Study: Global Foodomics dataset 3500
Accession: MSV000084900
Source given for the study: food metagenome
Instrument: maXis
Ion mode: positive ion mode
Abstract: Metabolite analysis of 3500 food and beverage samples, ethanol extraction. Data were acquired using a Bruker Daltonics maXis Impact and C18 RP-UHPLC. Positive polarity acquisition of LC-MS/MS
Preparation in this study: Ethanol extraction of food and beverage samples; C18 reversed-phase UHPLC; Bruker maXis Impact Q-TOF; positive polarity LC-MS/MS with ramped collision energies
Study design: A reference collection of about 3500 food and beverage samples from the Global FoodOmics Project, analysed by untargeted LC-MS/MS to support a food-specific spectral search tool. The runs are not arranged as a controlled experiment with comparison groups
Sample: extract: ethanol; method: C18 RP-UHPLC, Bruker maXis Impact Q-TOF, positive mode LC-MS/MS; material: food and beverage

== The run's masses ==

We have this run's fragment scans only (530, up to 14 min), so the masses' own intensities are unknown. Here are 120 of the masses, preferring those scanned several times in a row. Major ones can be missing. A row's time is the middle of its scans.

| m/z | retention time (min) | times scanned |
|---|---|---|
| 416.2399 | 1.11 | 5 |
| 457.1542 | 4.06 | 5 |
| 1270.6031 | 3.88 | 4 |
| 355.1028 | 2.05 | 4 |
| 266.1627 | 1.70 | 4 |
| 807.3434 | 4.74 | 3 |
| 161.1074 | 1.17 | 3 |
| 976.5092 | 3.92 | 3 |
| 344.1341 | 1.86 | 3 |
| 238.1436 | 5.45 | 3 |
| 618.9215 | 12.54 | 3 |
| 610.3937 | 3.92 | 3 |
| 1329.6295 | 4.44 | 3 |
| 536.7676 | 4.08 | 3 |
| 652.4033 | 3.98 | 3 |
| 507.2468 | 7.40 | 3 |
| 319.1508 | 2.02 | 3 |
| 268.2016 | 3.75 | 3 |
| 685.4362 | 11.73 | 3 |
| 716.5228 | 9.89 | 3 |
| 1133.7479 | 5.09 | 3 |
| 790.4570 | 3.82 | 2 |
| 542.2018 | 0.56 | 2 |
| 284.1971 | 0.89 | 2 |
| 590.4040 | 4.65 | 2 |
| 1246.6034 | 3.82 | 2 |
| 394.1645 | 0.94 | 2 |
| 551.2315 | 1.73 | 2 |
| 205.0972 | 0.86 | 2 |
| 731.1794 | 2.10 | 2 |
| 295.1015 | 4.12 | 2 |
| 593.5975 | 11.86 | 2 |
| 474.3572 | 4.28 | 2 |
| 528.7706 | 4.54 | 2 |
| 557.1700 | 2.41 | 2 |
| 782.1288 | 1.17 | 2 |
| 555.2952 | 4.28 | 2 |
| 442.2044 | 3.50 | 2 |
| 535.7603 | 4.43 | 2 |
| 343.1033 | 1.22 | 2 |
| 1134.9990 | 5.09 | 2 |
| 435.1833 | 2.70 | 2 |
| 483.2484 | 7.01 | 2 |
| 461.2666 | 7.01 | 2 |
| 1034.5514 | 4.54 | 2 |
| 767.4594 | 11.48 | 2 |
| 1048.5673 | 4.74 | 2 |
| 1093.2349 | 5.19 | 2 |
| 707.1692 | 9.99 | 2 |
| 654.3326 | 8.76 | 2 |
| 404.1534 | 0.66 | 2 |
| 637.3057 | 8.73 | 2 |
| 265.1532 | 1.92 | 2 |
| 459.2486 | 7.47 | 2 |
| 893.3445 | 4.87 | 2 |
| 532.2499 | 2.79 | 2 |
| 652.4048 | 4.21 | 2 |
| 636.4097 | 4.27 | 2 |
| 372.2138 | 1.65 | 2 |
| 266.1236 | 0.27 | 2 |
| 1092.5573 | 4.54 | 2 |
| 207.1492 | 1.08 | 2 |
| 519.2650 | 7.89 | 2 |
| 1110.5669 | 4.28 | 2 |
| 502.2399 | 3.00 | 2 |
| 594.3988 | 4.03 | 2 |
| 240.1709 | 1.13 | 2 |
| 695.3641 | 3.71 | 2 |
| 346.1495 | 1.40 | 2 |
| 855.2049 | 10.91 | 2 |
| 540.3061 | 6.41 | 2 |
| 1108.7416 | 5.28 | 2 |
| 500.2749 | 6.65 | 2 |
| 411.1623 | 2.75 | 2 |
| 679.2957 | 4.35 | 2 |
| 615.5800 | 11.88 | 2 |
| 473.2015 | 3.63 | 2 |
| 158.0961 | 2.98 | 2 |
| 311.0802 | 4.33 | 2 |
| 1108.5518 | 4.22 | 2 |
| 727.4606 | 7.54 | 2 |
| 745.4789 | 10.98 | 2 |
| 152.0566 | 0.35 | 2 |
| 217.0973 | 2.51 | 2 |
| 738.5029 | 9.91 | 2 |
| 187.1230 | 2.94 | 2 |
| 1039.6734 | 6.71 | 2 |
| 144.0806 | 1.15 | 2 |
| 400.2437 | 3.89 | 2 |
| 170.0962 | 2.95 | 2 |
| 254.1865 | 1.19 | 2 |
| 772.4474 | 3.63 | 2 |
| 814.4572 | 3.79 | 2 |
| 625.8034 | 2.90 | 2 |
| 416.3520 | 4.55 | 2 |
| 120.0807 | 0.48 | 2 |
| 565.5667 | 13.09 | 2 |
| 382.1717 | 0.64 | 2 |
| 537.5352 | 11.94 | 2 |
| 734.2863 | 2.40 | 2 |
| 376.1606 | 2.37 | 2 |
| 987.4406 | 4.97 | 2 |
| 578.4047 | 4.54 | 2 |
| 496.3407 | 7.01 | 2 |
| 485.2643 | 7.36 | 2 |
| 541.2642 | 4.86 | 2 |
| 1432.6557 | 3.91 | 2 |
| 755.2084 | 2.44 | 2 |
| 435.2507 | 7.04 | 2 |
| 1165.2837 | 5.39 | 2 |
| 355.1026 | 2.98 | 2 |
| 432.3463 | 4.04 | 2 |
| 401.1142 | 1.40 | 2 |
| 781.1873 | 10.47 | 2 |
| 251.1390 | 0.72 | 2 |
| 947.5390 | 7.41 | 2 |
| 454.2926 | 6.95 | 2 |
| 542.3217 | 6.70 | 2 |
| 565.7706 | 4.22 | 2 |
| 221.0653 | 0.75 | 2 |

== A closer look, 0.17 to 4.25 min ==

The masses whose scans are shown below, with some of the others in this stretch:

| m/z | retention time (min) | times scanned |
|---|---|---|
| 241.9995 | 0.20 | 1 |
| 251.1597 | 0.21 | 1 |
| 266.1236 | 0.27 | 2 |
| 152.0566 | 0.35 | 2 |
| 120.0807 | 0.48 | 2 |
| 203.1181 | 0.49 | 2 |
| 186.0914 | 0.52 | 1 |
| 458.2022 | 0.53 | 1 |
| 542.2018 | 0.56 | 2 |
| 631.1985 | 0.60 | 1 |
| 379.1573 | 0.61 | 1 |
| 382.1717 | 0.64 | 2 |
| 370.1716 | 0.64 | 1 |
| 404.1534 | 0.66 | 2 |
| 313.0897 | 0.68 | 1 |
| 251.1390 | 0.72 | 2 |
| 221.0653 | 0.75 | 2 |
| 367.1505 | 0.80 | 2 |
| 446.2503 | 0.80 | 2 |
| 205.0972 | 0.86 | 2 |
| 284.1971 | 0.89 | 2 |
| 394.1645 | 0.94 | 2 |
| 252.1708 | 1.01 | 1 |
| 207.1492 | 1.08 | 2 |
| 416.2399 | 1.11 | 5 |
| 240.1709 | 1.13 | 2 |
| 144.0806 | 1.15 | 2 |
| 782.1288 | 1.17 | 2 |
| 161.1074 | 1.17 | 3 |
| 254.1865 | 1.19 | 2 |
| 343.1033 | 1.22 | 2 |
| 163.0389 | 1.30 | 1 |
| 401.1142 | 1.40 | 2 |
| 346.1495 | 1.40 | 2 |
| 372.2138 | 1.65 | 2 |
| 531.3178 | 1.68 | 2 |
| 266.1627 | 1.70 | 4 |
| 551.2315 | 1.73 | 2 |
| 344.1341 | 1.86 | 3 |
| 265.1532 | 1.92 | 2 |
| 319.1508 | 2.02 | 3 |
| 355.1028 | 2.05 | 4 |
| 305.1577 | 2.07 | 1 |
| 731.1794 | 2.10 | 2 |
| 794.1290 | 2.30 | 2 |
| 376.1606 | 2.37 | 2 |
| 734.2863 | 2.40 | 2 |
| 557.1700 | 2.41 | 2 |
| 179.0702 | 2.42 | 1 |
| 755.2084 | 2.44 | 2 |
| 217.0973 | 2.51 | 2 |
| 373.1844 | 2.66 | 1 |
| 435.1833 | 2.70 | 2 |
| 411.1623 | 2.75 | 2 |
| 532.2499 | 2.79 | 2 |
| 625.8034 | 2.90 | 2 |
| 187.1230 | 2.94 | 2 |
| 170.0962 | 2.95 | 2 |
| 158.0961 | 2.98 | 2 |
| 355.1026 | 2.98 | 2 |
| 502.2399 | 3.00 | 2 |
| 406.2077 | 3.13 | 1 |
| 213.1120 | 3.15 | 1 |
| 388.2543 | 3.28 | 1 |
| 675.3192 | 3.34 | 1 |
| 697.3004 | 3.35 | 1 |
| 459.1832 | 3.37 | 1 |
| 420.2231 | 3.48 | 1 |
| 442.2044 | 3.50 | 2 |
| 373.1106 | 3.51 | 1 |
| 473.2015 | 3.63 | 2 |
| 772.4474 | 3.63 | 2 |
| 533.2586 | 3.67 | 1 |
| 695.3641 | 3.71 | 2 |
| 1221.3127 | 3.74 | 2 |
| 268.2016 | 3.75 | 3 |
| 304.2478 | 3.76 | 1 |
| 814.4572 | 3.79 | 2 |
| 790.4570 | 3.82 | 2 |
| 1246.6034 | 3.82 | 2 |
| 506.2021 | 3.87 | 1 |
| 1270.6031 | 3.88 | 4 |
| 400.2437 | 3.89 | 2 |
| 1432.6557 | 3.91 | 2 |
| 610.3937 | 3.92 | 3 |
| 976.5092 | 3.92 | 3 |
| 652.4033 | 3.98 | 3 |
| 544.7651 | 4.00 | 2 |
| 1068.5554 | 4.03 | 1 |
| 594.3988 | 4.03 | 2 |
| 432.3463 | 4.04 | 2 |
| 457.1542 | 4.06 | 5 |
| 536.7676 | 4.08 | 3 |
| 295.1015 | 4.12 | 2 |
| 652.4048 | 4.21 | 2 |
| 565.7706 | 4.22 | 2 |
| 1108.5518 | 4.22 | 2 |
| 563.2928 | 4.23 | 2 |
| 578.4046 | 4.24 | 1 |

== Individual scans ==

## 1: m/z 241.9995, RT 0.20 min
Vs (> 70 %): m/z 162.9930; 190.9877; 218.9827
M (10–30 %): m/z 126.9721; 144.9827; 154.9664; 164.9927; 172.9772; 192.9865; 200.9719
Reads as inorganic or metal-containing ion.

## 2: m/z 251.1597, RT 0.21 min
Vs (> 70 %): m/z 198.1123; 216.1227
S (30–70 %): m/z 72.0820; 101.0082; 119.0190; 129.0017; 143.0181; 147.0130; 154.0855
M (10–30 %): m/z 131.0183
Mass differences fit H2O + NH3 to 216.1227. Ion formula C10H23N2O5+; adduct and structure open. A better scan would help confirm this. Some main peaks are unassigned, so the spectrum may be mixed.

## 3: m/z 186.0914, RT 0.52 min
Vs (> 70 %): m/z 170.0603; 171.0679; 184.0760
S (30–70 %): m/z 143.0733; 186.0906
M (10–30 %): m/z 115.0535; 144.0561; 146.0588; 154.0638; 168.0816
Mass differences fit H2O to 168.0816, CH4O to 154.0638. Ranked ion formulas (unconfirmed): C12H12NO+, score 0.96. Top candidate: [M+H]+ of C12H11NO. Under C12H12NO+: fragment formulas: 170.0603 C11H8NO+, 115.0535 C9H7+.

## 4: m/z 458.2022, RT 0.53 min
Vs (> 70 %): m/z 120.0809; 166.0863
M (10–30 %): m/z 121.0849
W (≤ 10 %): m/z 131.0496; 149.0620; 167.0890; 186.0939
Fragments: 166.0863 C9H12NO2+, 131.0496 C9H7O+, 120.0809 C8H10N+. Ion formula probably C21H32NO10+. Likely class: Carboxylic acids and derivatives.

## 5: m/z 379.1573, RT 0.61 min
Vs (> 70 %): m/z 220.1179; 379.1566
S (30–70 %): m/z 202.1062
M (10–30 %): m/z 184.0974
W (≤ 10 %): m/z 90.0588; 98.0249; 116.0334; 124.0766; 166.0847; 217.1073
Ion formula C14H28NaO10+; adduct and structure open. A better scan would help confirm this. Some main peaks are unassigned, so the spectrum may be mixed.

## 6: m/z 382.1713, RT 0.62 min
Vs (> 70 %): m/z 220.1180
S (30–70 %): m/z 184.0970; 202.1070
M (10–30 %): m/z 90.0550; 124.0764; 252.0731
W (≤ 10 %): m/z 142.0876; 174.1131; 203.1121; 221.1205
Mass differences fit C6H10O5 to 220.1180, C6H12O6 to 202.1070. Assigned ions: 220.1180 C9H18NO5+, 202.1070 C9H16NO4+, 184.0970 C9H14NO3+, 90.0550 C3H8NO2+. Tentatively CC(C)(COC1OC(CO)C(O)C(O)C1O)C(O)C(=O)NCCC(=O)O or a related isomer (C15H27NO10, [M+H]+).
Chance of each structure for C15H27NO10 [M+H]+:
CC(C)(COC1OC(CO)C(O)C(O)C1O)C(O)C(=O)NCCC(=O)O: 0.24
not listed: 0.76

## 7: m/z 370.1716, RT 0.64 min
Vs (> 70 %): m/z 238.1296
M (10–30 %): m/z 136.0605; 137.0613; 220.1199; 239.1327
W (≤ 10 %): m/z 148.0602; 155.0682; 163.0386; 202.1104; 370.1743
Mass differences fit C5H8O4 to 238.1296. Assigned product ions: 238.1296 C10H16N5O2+, 220.1199 C10H14N5O+, 136.0605 C4H10NO4+. Tentatively CC(C)(O)C(O)CNc1ncnc2c1ncn2C1OC(CO)C(O)C1O or a related isomer (C15H23N5O6, [M+H]+). Likely class: Purine nucleosides.
Chance of each structure for C15H23N5O6 [M+H]+:
CC(C)(O)C(O)CNc1ncnc2c1ncn2C1OC(CO)C(O)C1O: 0.18
OCC(CO)CCNc1ncnc2c1ncn2C1OC(CO)C(O)C1O (in silico): 0.07
CC(O)(CO)CCNc1ncnc2c1ncn2C1OC(CO)C(O)C1O (in silico): 0.04
not listed: 0.71

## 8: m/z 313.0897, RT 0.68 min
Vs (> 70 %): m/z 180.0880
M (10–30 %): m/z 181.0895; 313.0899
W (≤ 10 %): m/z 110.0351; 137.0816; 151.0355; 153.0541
Ion formula C12H18NaO8+; adduct and structure open. A better scan would help confirm this. Some main peaks are unassigned, so the spectrum may be mixed.

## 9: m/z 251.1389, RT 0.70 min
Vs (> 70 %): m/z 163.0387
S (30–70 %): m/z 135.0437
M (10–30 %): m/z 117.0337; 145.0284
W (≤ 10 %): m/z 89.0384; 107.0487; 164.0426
Peaks explained: 163.0387 C9H7O3+, 135.0437 C8H7O2+, 117.0337 C8H5O+, 89.0384 C7H5+. [M+H]+ of C13H18N2O3, probably Caffeoyl putrescin, NCCCCNC(=O)C=Cc1ccc(O)c(O)c1.
Chance of each structure for C13H18N2O3 [M+H]+:
Caffeoyl putrescin, NCCCCNC(=O)C=Cc1ccc(O)c(O)c1: 0.88
not listed: 0.12

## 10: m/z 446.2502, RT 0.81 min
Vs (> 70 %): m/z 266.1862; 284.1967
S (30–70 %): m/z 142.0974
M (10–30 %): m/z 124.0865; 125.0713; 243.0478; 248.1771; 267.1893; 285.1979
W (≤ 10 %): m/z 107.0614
Mass differences fit C6H10O5 to 284.1967, C6H12O6 to 266.1862. Peaks explained: 284.1967 C14H26N3O3+, 266.1862 C14H24N3O2+. Likely formula C20H35N3O8 ([M+H]+, ion C20H36N3O8+).

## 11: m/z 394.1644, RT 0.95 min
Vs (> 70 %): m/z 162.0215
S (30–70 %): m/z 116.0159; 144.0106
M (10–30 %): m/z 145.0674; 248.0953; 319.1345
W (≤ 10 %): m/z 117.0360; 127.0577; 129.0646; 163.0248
Fragments: 162.0215 C5H8NO3S+, 116.0159 C4H6NOS+. Likely formula C15H27N3O7S ([M+H]+, ion C15H28N3O7S+).
Chance of each structure for C15H27N3O7S [M+H]+:
NC(CCC(=O)NC(CSCCCCCO)C(=O)NCC(=O)O)C(=O)O: 0.09
CC(C)(CCO)SCC(NC(=O)CCC(N)C(=O)O)C(=O)NCC(=O)O: 0.09
CCCC(O)CSCC(NC(=O)CCC(N)C(=O)O)C(=O)NCC(=O)O: 0.05
not listed: 0.77

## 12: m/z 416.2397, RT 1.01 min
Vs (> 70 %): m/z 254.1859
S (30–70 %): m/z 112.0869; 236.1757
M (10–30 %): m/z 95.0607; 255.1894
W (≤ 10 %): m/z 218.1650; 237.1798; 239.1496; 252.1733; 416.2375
Mass differences fit C6H10O5 to 254.1859, C6H12O6 to 236.1757. Assigned ions: 254.1859 C13H24N3O2+, 236.1757 C13H22N3O+. Likely formula C19H33N3O7 ([M+H]+, ion C19H34N3O7+).

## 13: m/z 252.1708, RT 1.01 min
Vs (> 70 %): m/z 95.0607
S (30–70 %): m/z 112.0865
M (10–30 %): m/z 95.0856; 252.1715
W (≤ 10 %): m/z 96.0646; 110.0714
Ion formula probably C13H22N3O2+. This ion alone may not settle the call.

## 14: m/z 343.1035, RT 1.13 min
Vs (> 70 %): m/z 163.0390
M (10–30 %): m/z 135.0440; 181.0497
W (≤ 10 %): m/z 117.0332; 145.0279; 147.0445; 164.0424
Mass differences fit C6H10O5 to 181.0497, C6H12O6 to 163.0390. Fragment formulas: 181.0497 C9H9O4+, 163.0390 C9H7O3+, 145.0279 C9H5O2+, 135.0440 C8H7O2+. Tentatively Caffeic acid hexoside, O=C(C=Cc1ccc(O)c(O)c1)OC1OC(CO)C(O)C(O)C1O or a related isomer (C15H18O9, [M+H]+). Likely class: Cinnamic acids and derivatives.

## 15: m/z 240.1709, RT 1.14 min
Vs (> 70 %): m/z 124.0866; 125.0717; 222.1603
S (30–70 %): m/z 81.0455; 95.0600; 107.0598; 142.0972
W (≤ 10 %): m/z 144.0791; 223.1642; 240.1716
Mass differences fit H2O to 222.1603. Fragments: 125.0717 C6H9N2O+, 124.0866 C6H10N3+. [M+H]+ of C12H21N3O2, probably CCCCCC(=O)NC(CO)Cc1cnc[nH]1. Likely class: Fatty Acyls.
Chance of each structure for C12H21N3O2 [M+H]+:
CCCCCC(=O)NC(CO)Cc1cnc[nH]1: 0.73
not listed: 0.27

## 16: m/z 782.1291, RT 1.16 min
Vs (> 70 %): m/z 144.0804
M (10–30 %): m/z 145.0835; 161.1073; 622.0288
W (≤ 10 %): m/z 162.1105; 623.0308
Low-mass fragments fit 161.1073 C10H13N2+, 144.0804 C10H10N+.

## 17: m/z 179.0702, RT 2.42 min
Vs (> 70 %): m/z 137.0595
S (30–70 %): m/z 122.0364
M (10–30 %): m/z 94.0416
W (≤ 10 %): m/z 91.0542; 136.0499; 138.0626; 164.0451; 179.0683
Assigned ions: 137.0595 C8H9O2+, 91.0542 C7H7+. Ion formula C10H11O3+; adduct and structure open.

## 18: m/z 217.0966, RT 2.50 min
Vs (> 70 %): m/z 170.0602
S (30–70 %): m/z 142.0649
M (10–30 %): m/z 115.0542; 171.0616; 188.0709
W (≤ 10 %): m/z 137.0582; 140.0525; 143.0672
Assigned product ions: 188.0709 C11H10NO2+, 170.0602 C11H8NO+, 142.0649 C10H8N+. Likely formula C12H12N2O2 ([M+H]+, ion C12H13N2O2+).
Chance of each structure for C12H12N2O2 [M+H]+:
2,3,4,5-tetrahydro-1H-pyrido[4,3-b]indole-6-carboxylic acid, O=C(O)c1cccc2c3c([nH]c12)CCNC3: 0.10
not listed: 0.90

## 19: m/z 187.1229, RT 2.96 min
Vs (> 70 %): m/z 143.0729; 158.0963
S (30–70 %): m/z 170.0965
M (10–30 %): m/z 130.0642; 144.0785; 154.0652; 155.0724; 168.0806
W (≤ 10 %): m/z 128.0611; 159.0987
Mass differences fit NH3 to 170.0965. Fragment formulas: 170.0965 C12H12N+, 158.0963 C11H12N+, 130.0642 C9H8N+. Tentatively Tetrahydroharman, CC1NCCc2c1[nH]c1ccccc21 (C12H14N2, [M+H]+).
Chance of each structure for C12H14N2 [M+H]+:
Tetrahydroharman, CC1NCCc2c1[nH]c1ccccc21: 0.63
1-methyl-2,3,4,5-tetrahydro-1H-pyrido[4,3-b]indole, CC1NCCc2[nH]c3ccccc3c21: 0.06
not listed: 0.31

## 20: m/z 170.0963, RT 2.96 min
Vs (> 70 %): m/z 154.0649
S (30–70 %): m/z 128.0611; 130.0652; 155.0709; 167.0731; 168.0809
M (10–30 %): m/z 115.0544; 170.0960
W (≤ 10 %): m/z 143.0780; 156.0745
Comes out with scan 19, and together they fit one molecule, C12H14N2, as [M+H]+ there and [M+H-NH3]+ here. That would make the ion C12H12N+.

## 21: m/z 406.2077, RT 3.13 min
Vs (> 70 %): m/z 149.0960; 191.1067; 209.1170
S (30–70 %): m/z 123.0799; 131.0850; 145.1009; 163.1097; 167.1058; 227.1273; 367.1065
Assigned ions: 209.1170 C12H17O3+, 191.1067 C12H15O2+, 149.0960 C10H13O+. Ion formula C18H32NO9+; adduct and structure open.

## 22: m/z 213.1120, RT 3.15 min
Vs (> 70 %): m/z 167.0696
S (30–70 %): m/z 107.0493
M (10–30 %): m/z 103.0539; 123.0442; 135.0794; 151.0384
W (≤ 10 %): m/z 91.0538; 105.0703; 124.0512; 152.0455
Fragments: 167.0696 C9H11O3+, 123.0442 C7H7O2+, 107.0493 C7H7O+. Ion formula C11H17O4+; adduct and structure open. Likely class: Phenols.

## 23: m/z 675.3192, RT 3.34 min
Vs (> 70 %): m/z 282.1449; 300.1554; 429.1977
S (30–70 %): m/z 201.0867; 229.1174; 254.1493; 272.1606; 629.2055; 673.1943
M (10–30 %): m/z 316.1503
Fragments: 300.1554 C13H22N3O5+, 282.1449 C13H20N3O4+. Likely formula C28H46N6O13 ([M+H]+, ion C28H47N6O13+). Likely class: Carboxylic acids and derivatives.
Chance of each structure for C28H46N6O13 [M+H]+:
CC(=O)NC(C)C(=O)NC(CO)C(=O)NC(C(=O)NC(CCC(=O)O)C(=O)NC(C(=O)NC(CCC(=O)O)C(=O)O)C(C)C)C(C)C (in silico): 0.15
not listed: 0.85

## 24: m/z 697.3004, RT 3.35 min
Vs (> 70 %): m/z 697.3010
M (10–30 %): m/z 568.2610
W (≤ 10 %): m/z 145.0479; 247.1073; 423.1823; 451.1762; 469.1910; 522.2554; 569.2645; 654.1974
Comes out with scan 23, and the two masses fit one molecule, C28H46N6O13, as [M+H]+ there and [M+Na]+ here. That would make the ion C28H46N6NaO13+.

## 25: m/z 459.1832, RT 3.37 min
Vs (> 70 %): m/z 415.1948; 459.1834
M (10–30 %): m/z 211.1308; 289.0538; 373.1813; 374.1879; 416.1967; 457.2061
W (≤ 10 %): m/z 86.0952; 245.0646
Fragments: 415.1948 C18H32NaO9+, 373.1813 C16H30NaO8+. Likely formula C19H32O11 ([M+Na]+, ion C19H32NaO11+).

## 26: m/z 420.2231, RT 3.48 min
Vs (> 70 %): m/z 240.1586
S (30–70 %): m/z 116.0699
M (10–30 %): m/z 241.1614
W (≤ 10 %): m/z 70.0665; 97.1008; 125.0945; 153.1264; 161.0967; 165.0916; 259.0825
Assigned product ions: 240.1586 C13H22NO3+, 116.0699 C5H10NO2+. Likely formula C19H33NO9 ([M+H]+, ion C19H34NO9+). Likely class: Fatty Acyls.

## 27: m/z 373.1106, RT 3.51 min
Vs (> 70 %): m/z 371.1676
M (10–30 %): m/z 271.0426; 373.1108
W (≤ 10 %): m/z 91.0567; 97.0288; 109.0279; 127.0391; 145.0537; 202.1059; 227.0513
Low-mass fragments fit 127.0391 C6H7O3+, 97.0288 C5H5O2+.

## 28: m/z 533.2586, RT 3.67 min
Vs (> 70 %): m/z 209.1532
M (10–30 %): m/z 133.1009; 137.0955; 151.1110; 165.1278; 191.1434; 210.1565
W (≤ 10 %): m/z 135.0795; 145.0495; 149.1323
Fragments: 209.1532 C13H21O2+, 165.1278 C11H17O+, 137.0955 C9H13O+. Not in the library, but it fragments like Eriojaposide A (CC1=CC(=O)CC(C)(C)C1C=CC(C)OC1OC(COC2OCC(O)C(O)C2O)C(O)C(O)C1O) offset by +30.0106 = +CH2O. So [M+H]+ of C25H40O12. The scaffold is a hypothesis.

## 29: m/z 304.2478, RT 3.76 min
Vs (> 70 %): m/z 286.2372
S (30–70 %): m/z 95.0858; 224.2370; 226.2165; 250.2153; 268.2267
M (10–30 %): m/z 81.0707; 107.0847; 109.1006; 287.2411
Fragments: 286.2372 C16H32NO3+, 268.2267 C16H30NO2+, 250.2153 C16H28NO+, 226.2165 C14H28NO+, 224.2370 C15H30N+, 95.0858 C7H11+. Likely formula C16H33NO4 ([M+H]+, ion C16H34NO4+).

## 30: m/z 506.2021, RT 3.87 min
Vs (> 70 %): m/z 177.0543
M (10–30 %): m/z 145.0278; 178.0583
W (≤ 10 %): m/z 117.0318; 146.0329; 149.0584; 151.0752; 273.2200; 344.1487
Fragment formulas: 344.1487 C19H22NO5+, 177.0543 C10H9O3+, 145.0278 C9H5O2+. Ion formula C25H32NO10+; adduct and structure open. Likely class: Organooxygen compounds.

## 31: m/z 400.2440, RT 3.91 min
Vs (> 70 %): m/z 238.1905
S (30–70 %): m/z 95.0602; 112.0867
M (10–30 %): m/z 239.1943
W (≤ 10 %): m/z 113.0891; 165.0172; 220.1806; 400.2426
Fragment formulas: 238.1905 C13H24N3O+, 220.1806 C13H22N3+, 112.0867 C5H10N3+, 95.0602 C5H7N2+. Likely formula C19H33N3O6 ([M+H]+, ion C19H34N3O6+).
Chance of each structure for C19H33N3O6 [M+H]+:
CCCCCCCC(=O)NCCc1cncn1C1OC(CO)C(O)C(O)C1O (in silico): 0.18
not listed: 0.82

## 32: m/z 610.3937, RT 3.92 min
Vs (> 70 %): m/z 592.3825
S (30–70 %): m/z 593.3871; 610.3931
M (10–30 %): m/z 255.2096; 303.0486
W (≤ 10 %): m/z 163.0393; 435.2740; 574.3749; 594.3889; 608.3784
Assigned product ions: 592.3825 C33H54NO8+, 574.3749 C33H52NO7+, 435.2740 C25H39O6+, 303.0486 C15H11O7+, 255.2096 C19H27+, 163.0393 C9H7O3+. Likely formula C33H55NO9 ([M+H]+, ion C33H56NO9+). Likely class: Steroids and steroid derivatives.
Chance of each structure for C33H55NO9 [M+H]+:
CC1C2C(CC3C4CCC5CC(OC6OC(CO)C(O)C(O)C6O)CCC5(C)C4CCC32C)OC12NCC(CO)CC2O (in silico): 0.18
not listed: 0.82

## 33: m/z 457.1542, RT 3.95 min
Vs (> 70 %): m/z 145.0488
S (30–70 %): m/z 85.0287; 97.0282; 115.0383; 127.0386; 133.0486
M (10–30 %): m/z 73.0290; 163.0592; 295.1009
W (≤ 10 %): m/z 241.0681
Assigned product ions: 145.0488 C6H9O4+, 115.0383 C5H7O3+. Ion formula C17H29O14+; adduct and structure open.

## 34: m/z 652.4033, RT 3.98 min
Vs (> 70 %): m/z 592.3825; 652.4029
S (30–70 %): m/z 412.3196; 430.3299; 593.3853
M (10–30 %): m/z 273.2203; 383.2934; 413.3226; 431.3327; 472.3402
Fragment formulas: 592.3825 C33H54NO8+, 430.3299 C27H44NO3+. Likely formula C35H57NO10 ([M+H]+, ion C35H58NO10+). Likely class: Steroids and steroid derivatives.
Chance of each structure for C35H57NO10 [M+H]+:
CC(=O)OC1CC(CO)CNC12OC1CC3C4CCC5CC(OC6OC(CO)C(O)C(O)C6O)CCC5(C)C4CCC3(C)C1C2C (in silico): 0.15
not listed: 0.85

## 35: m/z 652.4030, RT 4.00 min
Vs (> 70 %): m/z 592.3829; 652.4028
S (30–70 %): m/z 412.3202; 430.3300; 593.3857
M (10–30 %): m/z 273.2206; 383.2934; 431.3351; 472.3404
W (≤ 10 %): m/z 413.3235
Peaks explained: 592.3829 C33H54NO8+, 472.3404 C29H46NO4+, 430.3300 C27H44NO3+, 412.3202 C27H42NO2+, 383.2934 C26H39O2+, 273.2206 C19H29O+. Likely formula C35H57NO10 ([M+H]+, ion C35H58NO10+). Likely class: Steroids and steroid derivatives.
Chance of each structure for C35H57NO10 [M+H]+:
CC(=O)OC1CC(CO)CNC12OC1CC3C4CCC5CC(OC6OC(CO)C(O)C(O)C6O)CCC5(C)C4CCC3(C)C1C2C (in silico): 0.15
not listed: 0.85

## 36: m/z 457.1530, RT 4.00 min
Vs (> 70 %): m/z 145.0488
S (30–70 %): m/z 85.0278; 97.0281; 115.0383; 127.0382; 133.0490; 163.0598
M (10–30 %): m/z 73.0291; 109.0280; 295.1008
Assigned ions: 145.0488 C6H9O4+, 133.0490 C5H9O4+, 127.0382 C6H7O3+, 115.0383 C5H7O3+, 97.0281 C5H5O2+, 85.0278 C4H5O2+. Ion formula C17H29O14+; adduct and structure open. Likely class: Organooxygen compounds.

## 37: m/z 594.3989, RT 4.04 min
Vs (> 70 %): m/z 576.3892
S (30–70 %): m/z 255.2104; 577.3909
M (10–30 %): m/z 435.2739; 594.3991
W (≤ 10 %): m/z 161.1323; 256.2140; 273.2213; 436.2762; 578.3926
Assigned ions: 576.3892 C33H54NO7+, 435.2739 C25H39O6+, 255.2104 C19H27+. Likely formula C33H55NO8 ([M+H]+, ion C33H56NO8+). Likely class: Steroids and steroid derivatives.
Chance of each structure for C33H55NO8 [M+H]+:
CC1CNC2(OC3CC4C5CCC6CC(OC7OC(CO)C(O)C(O)C7O)CCC6(C)C5CCC4(C)C3C2C)C(O)C1 (in silico): 0.18
not listed: 0.82

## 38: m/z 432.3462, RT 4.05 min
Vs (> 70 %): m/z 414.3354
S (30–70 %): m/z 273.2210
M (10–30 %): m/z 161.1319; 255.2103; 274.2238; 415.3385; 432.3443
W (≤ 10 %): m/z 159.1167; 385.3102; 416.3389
Assigned ions: 414.3354 C27H44NO2+, 273.2210 C19H29O+, 161.1319 C12H17+. Ion formula C27H46NO3+; adduct and structure open.

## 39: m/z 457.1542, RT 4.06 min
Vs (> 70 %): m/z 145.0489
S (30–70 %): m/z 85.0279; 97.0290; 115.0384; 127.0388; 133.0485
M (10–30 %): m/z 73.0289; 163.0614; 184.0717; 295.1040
Peaks explained: 145.0489 C6H9O4+, 115.0384 C5H7O3+. Ion formula C17H29O14+; adduct and structure open. Likely class: Organooxygen compounds.

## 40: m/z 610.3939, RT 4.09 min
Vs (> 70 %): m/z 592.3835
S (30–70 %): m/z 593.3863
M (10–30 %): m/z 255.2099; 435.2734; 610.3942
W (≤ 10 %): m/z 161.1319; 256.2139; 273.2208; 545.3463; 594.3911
Assigned ions: 592.3835 C33H54NO8+, 435.2734 C25H39O6+, 255.2099 C19H27+. Likely formula C33H55NO9 ([M+H]+, ion C33H56NO9+). Likely class: Steroids and steroid derivatives.
Chance of each structure for C33H55NO9 [M+H]+:
CC1C2C(CC3C4CCC5CC(OC6OC(CO)C(O)C(O)C6O)CCC5(C)C4CCC32C)OC12NCC(CO)CC2O (in silico): 0.18
not listed: 0.82

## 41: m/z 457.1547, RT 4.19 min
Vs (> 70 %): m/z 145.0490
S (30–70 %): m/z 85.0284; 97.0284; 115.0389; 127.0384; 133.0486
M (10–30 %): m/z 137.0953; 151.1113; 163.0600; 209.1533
Assigned product ions: 145.0490 C6H9O4+, 133.0486 C5H9O4+, 127.0384 C6H7O3+, 115.0389 C5H7O3+, 97.0284 C5H5O2+, 85.0284 C4H5O2+. Ion formula C17H29O14+; adduct and structure open.

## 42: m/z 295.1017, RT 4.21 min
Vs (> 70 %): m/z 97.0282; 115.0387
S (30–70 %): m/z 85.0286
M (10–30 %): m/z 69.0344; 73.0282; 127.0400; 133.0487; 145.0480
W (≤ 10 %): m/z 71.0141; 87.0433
Assigned ions: 133.0487 C5H9O4+, 115.0387 C5H7O3+, 97.0282 C5H5O2+, 85.0286 C4H5O2+. Ion formula C11H19O9+; adduct and structure open.

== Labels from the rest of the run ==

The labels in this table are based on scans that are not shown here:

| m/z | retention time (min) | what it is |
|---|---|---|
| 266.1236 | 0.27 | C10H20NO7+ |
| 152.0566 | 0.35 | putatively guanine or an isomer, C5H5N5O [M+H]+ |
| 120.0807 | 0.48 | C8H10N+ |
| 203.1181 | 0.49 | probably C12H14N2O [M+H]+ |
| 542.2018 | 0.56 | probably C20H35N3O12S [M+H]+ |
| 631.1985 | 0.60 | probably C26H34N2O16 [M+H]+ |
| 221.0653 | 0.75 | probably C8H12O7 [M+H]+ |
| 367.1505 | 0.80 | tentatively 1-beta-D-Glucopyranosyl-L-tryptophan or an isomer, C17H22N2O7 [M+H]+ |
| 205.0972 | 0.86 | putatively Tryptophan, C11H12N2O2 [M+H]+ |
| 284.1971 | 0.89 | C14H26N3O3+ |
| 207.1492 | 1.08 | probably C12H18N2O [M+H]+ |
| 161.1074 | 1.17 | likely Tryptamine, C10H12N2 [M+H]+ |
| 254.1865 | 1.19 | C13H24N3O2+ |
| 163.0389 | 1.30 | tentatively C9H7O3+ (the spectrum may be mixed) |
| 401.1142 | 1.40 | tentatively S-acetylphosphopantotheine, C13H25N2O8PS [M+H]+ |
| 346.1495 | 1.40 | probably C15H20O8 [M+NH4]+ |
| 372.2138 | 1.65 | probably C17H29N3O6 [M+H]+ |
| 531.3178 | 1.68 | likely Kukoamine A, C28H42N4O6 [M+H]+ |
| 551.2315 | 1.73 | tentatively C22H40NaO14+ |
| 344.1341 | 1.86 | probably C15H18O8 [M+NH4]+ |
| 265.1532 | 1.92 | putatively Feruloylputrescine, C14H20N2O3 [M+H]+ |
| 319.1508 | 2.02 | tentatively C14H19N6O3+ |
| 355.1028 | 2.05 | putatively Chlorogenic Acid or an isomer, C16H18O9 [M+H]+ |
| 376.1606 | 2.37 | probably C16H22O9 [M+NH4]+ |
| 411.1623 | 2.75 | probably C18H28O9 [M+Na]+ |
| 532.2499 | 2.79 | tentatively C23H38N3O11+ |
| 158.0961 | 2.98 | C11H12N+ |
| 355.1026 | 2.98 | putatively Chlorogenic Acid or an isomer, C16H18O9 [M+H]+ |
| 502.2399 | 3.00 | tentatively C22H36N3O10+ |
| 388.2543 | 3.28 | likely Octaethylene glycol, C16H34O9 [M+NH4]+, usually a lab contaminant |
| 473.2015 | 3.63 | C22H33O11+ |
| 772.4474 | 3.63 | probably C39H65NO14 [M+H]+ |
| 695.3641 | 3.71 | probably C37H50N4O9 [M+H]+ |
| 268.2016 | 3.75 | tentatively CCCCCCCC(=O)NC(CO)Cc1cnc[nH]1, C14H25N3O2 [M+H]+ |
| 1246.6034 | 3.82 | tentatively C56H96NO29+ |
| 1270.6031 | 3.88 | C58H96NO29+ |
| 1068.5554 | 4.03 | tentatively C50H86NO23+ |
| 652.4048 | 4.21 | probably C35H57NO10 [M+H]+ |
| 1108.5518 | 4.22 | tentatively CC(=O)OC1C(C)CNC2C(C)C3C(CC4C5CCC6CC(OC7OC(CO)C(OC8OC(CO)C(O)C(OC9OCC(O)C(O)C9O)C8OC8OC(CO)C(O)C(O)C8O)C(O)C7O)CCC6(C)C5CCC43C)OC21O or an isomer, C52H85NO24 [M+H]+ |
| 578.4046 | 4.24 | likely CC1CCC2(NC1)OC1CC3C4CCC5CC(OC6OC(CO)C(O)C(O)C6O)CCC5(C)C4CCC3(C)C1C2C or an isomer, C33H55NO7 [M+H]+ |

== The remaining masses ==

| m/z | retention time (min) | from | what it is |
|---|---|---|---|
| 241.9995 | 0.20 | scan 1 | probably an inorganic or metal-containing ion |
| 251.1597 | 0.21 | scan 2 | probably C10H23N2O5+ (the spectrum may be mixed) |
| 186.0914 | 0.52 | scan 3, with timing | probably [M+H-NH3]+ of the molecule that gives 203.1181 (C12H14N2O) |
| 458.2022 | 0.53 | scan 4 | tentatively C21H32NO10+ |
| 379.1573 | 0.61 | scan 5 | probably C14H28NaO10+ (the spectrum may be mixed) |
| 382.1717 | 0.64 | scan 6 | tentatively CC(C)(COC1OC(CO)C(O)C(O)C1O)C(O)C(=O)NCCC(=O)O or an isomer, C15H27NO10 [M+H]+ |
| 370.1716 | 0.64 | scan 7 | tentatively CC(C)(O)C(O)CNc1ncnc2c1ncn2C1OC(CO)C(O)C1O or an isomer, C15H23N5O6 [M+H]+ |
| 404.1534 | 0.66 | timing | probably [M+Na]+ of the molecule that gives 382.1717 (C15H27NO10) |
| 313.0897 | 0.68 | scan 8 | probably C12H18NaO8+ (the spectrum may be mixed) |
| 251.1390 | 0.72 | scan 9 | likely Caffeoyl putrescin, C13H18N2O3 [M+H]+ |
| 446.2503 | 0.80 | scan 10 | probably C20H35N3O8 [M+H]+ |
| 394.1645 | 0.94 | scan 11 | probably C15H27N3O7S [M+H]+ |
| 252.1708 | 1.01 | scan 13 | tentatively C13H22N3O2+ |
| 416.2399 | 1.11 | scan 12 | probably C19H33N3O7 [M+H]+ |
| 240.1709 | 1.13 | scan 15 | likely CCCCCC(=O)NC(CO)Cc1cnc[nH]1, C12H21N3O2 [M+H]+ |
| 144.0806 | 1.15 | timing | probably [M+H-NH3]+ of the molecule that gives 161.1074 (likely Tryptamine) |
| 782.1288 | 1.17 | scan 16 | unknown |
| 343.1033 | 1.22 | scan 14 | tentatively Caffeic acid hexoside or an isomer, C15H18O9 [M+H]+ |
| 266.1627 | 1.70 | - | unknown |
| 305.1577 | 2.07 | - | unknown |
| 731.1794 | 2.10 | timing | probably [2M+Na]+ of the molecule that gives 355.1028 (putatively Chlorogenic Acid or an isomer) |
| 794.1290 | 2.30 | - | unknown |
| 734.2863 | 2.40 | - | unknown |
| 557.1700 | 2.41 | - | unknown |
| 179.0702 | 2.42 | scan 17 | C10H11O3+ |
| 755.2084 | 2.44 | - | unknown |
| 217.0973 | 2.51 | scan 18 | probably C12H12N2O2 [M+H]+ |
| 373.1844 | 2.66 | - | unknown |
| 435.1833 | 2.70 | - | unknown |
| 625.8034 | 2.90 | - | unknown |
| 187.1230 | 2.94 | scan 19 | tentatively Tetrahydroharman, C12H14N2 [M+H]+ |
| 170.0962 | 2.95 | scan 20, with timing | probably [M+H-NH3]+ of the molecule that gives 187.1230 (tentatively Tetrahydroharman) |
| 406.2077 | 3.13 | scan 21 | C18H32NO9+ |
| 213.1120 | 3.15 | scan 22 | C11H17O4+ |
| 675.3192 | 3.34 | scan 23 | probably C28H46N6O13 [M+H]+ |
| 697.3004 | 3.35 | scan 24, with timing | probably [M+Na]+ of the molecule that gives 675.3192 (C28H46N6O13) |
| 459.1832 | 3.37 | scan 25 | probably C19H32O11 [M+Na]+ |
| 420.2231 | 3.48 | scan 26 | probably C19H33NO9 [M+H]+ |
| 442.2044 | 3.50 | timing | probably [M+Na]+ of the molecule that gives 420.2231 (C19H33NO9) |
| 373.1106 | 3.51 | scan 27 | unknown |
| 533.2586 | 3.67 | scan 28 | probably C25H40O12 [M+H]+ |
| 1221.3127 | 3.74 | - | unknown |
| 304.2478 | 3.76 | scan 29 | probably C16H33NO4 [M+H]+ |
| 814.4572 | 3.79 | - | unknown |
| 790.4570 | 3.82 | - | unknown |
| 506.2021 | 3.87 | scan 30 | C25H32NO10+ |
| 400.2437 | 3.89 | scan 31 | probably C19H33N3O6 [M+H]+ |
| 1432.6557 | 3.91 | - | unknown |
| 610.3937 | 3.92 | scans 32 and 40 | probably C33H55NO9 [M+H]+ |
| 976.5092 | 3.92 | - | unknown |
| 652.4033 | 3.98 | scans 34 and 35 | probably C35H57NO10 [M+H]+ |
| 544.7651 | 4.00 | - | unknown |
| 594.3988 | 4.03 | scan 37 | probably C33H55NO8 [M+H]+ |
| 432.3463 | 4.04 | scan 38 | C27H46NO3+ |
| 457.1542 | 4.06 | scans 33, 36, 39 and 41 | C17H29O14+ |
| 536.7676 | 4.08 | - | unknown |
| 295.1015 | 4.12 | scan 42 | C11H19O9+ |
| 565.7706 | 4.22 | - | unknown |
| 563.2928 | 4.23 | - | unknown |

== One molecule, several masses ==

- At 0.49 min, 2 masses probably come from one molecule, C12H14N2O: 203.1181 [M+H]+ and 186.0914 [M+H-NH3]+.
- At 0.64 min, 2 masses probably come from one molecule, tentatively CC(C)(COC1OC(CO)C(O)C(O)C1O)C(O)C(=O)NCCC(=O)O or an isomer (C15H27NO10): 382.1717 [M+H]+ and 404.1534 [M+Na]+.
- At 1.17 min, 2 masses probably come from one molecule, likely Tryptamine (C10H12N2): 161.1074 [M+H]+ and 144.0806 [M+H-NH3]+.
- At 2.05 min, 2 masses probably come from one molecule, putatively Chlorogenic Acid or an isomer (C16H18O9): 355.1028 [M+H]+ and 731.1794 [2M+Na]+.
- At 2.94 min, 2 masses probably come from one molecule, tentatively Tetrahydroharman (C12H14N2): 187.1230 [M+H]+ and 170.0962 [M+H-NH3]+.
- At 3.34 min, 2 masses probably come from one molecule, C28H46N6O13: 675.3192 [M+H]+ and 697.3004 [M+Na]+.
- At 3.48 min, 2 masses probably come from one molecule, C19H33NO9: 420.2231 [M+H]+ and 442.2044 [M+Na]+.